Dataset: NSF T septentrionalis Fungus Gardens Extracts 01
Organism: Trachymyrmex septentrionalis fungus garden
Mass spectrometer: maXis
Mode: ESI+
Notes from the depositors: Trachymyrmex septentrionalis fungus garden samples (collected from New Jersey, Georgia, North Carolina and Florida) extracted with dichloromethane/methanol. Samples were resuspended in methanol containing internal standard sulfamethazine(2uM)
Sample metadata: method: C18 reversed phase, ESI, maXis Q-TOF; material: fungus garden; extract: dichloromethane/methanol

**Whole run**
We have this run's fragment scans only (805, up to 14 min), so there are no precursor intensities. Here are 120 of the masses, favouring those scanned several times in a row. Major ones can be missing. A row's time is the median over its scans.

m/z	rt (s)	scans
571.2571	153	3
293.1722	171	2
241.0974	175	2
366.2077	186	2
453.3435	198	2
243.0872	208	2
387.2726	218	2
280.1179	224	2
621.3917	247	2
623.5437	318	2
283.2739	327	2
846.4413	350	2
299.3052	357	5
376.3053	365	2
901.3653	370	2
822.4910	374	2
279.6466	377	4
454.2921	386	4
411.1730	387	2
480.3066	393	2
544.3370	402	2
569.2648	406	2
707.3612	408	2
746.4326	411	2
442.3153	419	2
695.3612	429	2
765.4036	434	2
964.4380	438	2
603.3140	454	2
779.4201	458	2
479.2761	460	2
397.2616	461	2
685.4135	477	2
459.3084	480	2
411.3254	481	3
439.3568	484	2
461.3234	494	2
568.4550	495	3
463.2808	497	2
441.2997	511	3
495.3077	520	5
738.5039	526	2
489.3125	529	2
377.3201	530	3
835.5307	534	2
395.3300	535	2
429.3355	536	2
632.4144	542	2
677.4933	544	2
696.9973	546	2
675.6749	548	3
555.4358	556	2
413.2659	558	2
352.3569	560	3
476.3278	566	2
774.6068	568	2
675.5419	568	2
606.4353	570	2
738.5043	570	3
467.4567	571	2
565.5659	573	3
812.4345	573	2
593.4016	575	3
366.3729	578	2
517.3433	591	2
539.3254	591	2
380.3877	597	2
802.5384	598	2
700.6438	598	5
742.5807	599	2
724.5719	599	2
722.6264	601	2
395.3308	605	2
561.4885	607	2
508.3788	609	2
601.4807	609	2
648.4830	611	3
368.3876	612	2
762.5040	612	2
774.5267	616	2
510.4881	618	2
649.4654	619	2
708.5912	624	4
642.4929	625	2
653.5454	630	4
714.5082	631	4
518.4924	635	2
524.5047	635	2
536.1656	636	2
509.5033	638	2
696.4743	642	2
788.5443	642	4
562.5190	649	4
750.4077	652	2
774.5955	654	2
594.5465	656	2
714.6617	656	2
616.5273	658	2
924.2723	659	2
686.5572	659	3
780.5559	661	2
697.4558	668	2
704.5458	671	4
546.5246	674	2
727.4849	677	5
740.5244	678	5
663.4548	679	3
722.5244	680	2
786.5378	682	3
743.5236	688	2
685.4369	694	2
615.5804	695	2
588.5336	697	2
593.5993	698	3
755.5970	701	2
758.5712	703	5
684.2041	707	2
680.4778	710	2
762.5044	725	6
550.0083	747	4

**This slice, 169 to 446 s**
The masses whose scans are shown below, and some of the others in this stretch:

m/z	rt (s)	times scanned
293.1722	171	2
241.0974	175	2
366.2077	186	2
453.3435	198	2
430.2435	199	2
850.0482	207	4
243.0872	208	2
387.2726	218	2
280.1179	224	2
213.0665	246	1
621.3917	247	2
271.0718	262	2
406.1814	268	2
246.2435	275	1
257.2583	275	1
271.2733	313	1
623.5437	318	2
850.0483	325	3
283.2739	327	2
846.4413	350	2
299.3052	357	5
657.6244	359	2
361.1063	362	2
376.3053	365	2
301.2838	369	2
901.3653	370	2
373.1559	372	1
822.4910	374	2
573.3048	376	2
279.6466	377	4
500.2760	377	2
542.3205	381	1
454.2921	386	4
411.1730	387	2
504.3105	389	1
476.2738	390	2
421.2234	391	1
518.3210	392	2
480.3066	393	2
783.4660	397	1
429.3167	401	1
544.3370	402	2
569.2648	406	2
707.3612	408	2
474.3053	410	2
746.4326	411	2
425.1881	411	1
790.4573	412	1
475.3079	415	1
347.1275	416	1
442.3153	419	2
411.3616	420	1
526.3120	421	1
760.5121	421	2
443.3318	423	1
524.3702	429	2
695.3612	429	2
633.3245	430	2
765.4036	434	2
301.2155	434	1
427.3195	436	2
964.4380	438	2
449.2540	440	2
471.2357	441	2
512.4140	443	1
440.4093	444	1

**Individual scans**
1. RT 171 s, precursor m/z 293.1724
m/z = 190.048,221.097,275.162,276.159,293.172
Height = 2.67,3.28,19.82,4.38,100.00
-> Ion C15H26NaO4+, likely [M+Na]+ of C15H26O4; structure open. Likely class: Prenol lipids.

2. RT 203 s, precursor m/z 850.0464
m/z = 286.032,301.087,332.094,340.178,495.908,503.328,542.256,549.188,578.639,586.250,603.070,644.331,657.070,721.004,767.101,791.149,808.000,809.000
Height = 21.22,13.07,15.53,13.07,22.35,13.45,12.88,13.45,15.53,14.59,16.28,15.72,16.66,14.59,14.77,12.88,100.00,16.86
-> Neutral losses: C3H6 to 808.000, C5H7NO3 to 721.004.

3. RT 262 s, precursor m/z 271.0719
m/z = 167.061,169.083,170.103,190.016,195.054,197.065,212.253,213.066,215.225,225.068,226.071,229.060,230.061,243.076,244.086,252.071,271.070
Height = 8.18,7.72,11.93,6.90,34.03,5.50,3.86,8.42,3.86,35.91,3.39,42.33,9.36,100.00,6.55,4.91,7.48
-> Neutral losses: C2H2O to 229.060.

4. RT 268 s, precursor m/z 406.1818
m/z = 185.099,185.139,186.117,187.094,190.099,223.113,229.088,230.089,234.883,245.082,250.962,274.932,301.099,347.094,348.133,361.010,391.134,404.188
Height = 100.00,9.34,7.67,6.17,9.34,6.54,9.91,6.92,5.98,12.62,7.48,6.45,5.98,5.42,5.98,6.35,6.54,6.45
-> The ion is C22H26F2NO4+.

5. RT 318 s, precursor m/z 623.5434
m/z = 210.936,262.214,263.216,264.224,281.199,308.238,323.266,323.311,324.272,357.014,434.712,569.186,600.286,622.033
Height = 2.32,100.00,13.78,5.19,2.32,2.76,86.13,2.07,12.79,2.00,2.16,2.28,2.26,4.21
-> Best ion formula, uncertain: C34H72N4NaO4+.

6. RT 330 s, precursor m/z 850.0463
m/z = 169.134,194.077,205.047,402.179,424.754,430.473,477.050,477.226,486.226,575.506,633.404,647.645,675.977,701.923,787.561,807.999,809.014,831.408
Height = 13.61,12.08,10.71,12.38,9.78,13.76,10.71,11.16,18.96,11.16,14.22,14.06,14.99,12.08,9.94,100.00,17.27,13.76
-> Neutral losses: C3H6 to 807.999.

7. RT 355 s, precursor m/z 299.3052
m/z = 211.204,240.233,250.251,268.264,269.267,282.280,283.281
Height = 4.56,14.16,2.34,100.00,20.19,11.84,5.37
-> Ion C18H39N2O+, likely [M+H]+ of C18H38N2O; structure open.
Ranked candidates for C18H38N2O [M+H]+: N-[3-(methylamino)propyl]tetradecanamide, CCCCCCCCCCCCCC(=O)NCCCNC, p=0.50 | something else, p=0.50

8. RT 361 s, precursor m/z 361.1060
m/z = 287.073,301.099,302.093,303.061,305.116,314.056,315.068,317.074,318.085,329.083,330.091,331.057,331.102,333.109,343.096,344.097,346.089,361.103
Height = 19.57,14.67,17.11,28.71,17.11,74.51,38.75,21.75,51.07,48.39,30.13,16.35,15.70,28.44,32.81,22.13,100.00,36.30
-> Best ion formula, uncertain: C22H17O5+.

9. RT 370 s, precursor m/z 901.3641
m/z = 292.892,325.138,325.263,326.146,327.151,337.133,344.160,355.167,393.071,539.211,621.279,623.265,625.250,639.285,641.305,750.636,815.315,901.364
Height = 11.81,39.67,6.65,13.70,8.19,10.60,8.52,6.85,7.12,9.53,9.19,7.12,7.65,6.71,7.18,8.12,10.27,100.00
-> Best ion formula, uncertain: C40H62NaO21+. Another ion of the same compound would help confirm this.

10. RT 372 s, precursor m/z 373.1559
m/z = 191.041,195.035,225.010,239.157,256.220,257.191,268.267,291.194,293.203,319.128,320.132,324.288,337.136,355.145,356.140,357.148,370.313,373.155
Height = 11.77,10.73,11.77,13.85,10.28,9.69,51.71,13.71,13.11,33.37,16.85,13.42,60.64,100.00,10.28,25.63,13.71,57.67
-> Neutral losses: H2O to 355.145, 2 H2O to 337.136.

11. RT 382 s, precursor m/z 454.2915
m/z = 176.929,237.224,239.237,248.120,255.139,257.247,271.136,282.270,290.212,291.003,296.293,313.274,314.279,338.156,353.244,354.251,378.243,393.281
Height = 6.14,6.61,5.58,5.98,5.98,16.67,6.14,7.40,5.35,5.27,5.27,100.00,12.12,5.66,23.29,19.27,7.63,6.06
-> Assigned product ions: 353.244 C17H38O5P+, 313.274 C19H37O3+. Fragments are those of a lysophosphatidylethanolamine. Mass fits LPE 16:0, C21H44NO7P, as [M+H]+. The spectrum gives chain length, not branching or attachment site.

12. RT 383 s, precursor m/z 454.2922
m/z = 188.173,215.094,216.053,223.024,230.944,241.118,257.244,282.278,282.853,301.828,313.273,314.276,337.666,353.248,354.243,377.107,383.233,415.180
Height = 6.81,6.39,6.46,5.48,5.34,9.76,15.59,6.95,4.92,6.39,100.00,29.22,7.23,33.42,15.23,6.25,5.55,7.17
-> Fragments: 383.233 C21H36O4P+, 313.273 C19H37O3+, 282.278 C18H36NO+. Lipid: LPE 16:0 (C21H44NO7P, [M+H]+).

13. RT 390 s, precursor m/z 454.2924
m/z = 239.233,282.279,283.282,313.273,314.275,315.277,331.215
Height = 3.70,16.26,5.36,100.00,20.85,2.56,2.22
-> Peaks explained: 313.273 C19H37O3+, 282.279 C18H36NO+. Fragments are those of a lysophosphatidylethanolamine. Mass fits LPE 16:0, C21H44NO7P, as [M+H]+.

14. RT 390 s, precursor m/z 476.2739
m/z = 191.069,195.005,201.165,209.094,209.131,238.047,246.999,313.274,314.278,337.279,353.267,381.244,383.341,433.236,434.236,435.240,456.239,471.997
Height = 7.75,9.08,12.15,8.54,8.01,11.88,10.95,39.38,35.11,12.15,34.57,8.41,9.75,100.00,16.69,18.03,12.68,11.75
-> Elutes with scan 11, and the two masses fit one molecule, C21H44NO7P, as [M+H]+ there and [M+Na]+ here. The ion is then C21H44NNaO7P+.

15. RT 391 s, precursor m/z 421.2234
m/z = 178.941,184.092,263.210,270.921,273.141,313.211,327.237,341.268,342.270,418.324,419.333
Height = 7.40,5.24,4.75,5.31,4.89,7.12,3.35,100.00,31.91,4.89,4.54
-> Best ion formula, uncertain: C18H38NaO7S+.

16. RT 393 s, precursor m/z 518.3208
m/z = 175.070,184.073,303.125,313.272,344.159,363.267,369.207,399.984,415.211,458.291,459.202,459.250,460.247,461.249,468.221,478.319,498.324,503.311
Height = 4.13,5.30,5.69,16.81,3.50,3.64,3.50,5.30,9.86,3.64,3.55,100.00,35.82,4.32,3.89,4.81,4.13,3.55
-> Likely the lipid LPC 16:0 (C24H50NO7P, [M+Na]+).

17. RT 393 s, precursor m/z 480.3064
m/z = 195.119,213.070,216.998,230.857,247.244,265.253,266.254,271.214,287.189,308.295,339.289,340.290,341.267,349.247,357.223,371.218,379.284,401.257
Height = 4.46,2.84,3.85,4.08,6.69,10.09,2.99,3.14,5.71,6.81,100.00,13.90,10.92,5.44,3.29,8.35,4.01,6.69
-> Level 3: LPE 18:1 | C23H46NO7P | [M+H]+.

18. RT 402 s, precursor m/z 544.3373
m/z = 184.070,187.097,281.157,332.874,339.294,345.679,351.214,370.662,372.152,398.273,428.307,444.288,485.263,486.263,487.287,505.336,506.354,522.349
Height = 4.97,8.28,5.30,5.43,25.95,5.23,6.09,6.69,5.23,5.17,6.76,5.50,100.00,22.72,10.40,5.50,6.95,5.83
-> A weak lead: LPC 18:1, C26H52NO7P, [M+Na]+.

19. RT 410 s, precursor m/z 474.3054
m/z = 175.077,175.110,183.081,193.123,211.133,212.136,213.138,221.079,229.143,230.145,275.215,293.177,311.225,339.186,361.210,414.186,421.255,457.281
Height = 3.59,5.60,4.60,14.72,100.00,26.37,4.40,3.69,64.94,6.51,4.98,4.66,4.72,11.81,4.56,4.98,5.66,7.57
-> The ion is C24H44NO8+.

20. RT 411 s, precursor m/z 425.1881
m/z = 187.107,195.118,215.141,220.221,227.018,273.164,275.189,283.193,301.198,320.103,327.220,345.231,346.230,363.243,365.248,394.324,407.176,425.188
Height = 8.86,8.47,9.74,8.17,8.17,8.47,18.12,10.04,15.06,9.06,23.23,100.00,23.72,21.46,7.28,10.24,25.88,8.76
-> Neutral losses: H2O to 407.176, SO3 to 345.231.

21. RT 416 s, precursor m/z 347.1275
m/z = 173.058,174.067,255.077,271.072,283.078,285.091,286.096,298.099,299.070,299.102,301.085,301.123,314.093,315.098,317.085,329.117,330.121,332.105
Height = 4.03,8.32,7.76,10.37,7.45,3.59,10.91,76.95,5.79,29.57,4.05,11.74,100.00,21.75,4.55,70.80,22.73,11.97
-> Fragments: 329.117 C22H17O3+, 301.123 C21H17O2+, 301.085 C20H13O3+, 299.070 C20H11O3+. Ion C22H19O4+, likely [M+H]+ of C22H18O4; structure open.
Ranked candidates for C22H18O4 [M+H]+: Nodulisporin B, COc1cccc2ccc(-c3ccc4cccc(OC)c4c3O)c(O)c12, p=0.21 | COc1ccc2c(-c3c(O)ccc4cc(OC)ccc34)c(O)ccc2c1, p=0.08 | COc1ccc2ccc(O)c(-c3c(O)ccc4ccc(OC)cc34)c2c1, p=0.04 | something else, p=0.67

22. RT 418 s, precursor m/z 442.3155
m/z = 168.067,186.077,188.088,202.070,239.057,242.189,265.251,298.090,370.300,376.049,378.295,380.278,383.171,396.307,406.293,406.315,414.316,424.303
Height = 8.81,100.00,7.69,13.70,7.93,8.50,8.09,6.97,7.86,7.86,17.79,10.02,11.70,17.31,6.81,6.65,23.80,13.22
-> Best ion formula, uncertain: C24H44NO6+.

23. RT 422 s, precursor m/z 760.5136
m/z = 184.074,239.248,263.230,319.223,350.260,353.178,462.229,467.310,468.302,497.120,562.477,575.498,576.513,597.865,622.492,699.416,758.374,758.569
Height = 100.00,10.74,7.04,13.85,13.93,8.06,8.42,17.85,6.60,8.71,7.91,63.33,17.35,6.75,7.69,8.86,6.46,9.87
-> Ion C40H75NO10P+, likely [M+H]+ of C40H74NO10P; structure open. This scan alone may not settle the call.

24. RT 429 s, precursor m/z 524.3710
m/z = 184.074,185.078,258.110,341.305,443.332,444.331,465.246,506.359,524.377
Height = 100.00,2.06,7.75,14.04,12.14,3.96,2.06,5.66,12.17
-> The ion is C26H55NO7P+.

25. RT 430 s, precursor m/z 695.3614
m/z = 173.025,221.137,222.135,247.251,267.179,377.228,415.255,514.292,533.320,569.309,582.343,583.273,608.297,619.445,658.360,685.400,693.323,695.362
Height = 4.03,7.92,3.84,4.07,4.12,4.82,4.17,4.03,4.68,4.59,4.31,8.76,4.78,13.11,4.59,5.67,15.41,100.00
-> The ion is C34H56NaO13+. Another ion of the same compound would help confirm this.

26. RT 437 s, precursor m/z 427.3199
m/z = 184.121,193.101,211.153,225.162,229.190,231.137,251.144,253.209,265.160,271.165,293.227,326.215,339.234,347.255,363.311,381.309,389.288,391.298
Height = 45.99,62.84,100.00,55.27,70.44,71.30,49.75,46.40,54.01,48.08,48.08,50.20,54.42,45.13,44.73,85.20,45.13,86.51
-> Best ion formula, uncertain: C28H43O3+.

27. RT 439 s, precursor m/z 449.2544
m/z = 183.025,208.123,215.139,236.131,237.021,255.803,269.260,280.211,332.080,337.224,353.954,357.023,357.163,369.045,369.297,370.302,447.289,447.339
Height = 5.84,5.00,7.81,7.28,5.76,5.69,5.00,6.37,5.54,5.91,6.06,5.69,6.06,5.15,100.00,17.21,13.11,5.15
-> Best ion formula, uncertain: C20H42NaO7S+.
Ranked candidates for C20H42O7S [M+Na]+: 2-[2-(2-tetradecoxyethoxy)ethoxy]ethyl hydrogen sulfate, CCCCCCCCCCCCCCOCCOCCOCCOS(=O)(=O)O, p=0.38 | something else, p=0.62

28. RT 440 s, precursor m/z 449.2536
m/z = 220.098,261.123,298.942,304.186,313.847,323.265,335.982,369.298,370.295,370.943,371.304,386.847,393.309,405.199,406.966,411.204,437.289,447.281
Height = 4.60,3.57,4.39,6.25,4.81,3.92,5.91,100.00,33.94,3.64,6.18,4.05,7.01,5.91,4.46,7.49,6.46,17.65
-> Best ion formula, uncertain: C22H41O7S+. This scan alone may not settle the call.

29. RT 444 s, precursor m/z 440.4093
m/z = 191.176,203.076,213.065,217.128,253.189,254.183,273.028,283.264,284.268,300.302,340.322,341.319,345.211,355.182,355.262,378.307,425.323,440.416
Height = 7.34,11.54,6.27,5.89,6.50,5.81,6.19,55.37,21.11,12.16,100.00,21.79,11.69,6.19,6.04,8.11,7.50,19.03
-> The ion is C27H54NO3+.

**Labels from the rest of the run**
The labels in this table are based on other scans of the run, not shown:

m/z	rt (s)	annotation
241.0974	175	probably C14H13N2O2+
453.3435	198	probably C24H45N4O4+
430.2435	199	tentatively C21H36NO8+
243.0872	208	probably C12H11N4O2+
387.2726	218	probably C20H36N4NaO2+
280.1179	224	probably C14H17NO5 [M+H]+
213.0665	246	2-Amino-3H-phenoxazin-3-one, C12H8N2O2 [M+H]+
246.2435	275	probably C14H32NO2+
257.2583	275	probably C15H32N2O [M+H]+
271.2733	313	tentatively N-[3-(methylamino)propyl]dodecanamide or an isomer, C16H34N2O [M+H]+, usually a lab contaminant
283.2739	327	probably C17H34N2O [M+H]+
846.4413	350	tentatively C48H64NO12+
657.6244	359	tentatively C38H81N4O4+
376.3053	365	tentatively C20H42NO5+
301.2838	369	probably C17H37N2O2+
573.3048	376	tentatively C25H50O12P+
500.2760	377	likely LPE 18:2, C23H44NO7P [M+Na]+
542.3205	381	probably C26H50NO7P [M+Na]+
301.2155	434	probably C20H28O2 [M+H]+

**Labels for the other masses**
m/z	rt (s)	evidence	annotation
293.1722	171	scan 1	probably C15H26O4 [M+Na]+
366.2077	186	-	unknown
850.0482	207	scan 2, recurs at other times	unknown (perhaps background, or a peak's tail)
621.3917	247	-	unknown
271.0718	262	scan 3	unknown
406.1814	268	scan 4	C22H26F2NO4+
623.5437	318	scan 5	tentatively C34H72N4NaO4+
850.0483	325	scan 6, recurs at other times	unknown (perhaps background, or a peak's tail)
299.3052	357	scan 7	probably C18H38N2O [M+H]+
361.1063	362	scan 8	tentatively C22H17O5+
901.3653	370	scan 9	tentatively C40H62NaO21+
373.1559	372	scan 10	unknown
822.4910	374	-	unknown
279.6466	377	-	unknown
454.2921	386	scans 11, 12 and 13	LPE 16:0, C21H44NO7P [M+H]+
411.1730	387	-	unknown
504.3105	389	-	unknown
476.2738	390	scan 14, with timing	probably [M+Na]+ of the molecule that gives 454.2921 (LPE 16:0)
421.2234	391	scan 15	tentatively C18H38NaO7S+
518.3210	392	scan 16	likely LPC 16:0, C24H50NO7P [M+Na]+
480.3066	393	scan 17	LPE 18:1, C23H46NO7P [M+H]+
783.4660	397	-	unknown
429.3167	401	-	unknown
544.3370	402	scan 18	tentatively LPC 18:1, C26H52NO7P [M+Na]+
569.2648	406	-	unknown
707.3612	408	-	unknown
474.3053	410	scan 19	C24H44NO8+
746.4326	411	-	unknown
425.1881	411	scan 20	unknown
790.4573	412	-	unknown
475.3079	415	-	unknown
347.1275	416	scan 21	probably C22H18O4 [M+H]+
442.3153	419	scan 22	tentatively C24H44NO6+
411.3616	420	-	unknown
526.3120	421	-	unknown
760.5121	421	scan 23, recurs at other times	probably C40H74NO10P [M+H]+ (perhaps background, or a peak's tail)
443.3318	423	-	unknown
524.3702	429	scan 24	C26H55NO7P+
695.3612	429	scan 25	probably C34H56NaO13+
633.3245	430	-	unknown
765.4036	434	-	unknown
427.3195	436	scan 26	tentatively C28H43O3+
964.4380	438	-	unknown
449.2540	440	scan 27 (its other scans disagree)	tentatively C20H42NaO7S+
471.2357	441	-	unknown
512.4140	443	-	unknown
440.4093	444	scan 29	C27H54NO3+

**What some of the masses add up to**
- At 386 s, 2 masses probably come from one molecule, LPE 16:0 (C21H44NO7P): 454.2921 [M+H]+ and 476.2738 [M+Na]+.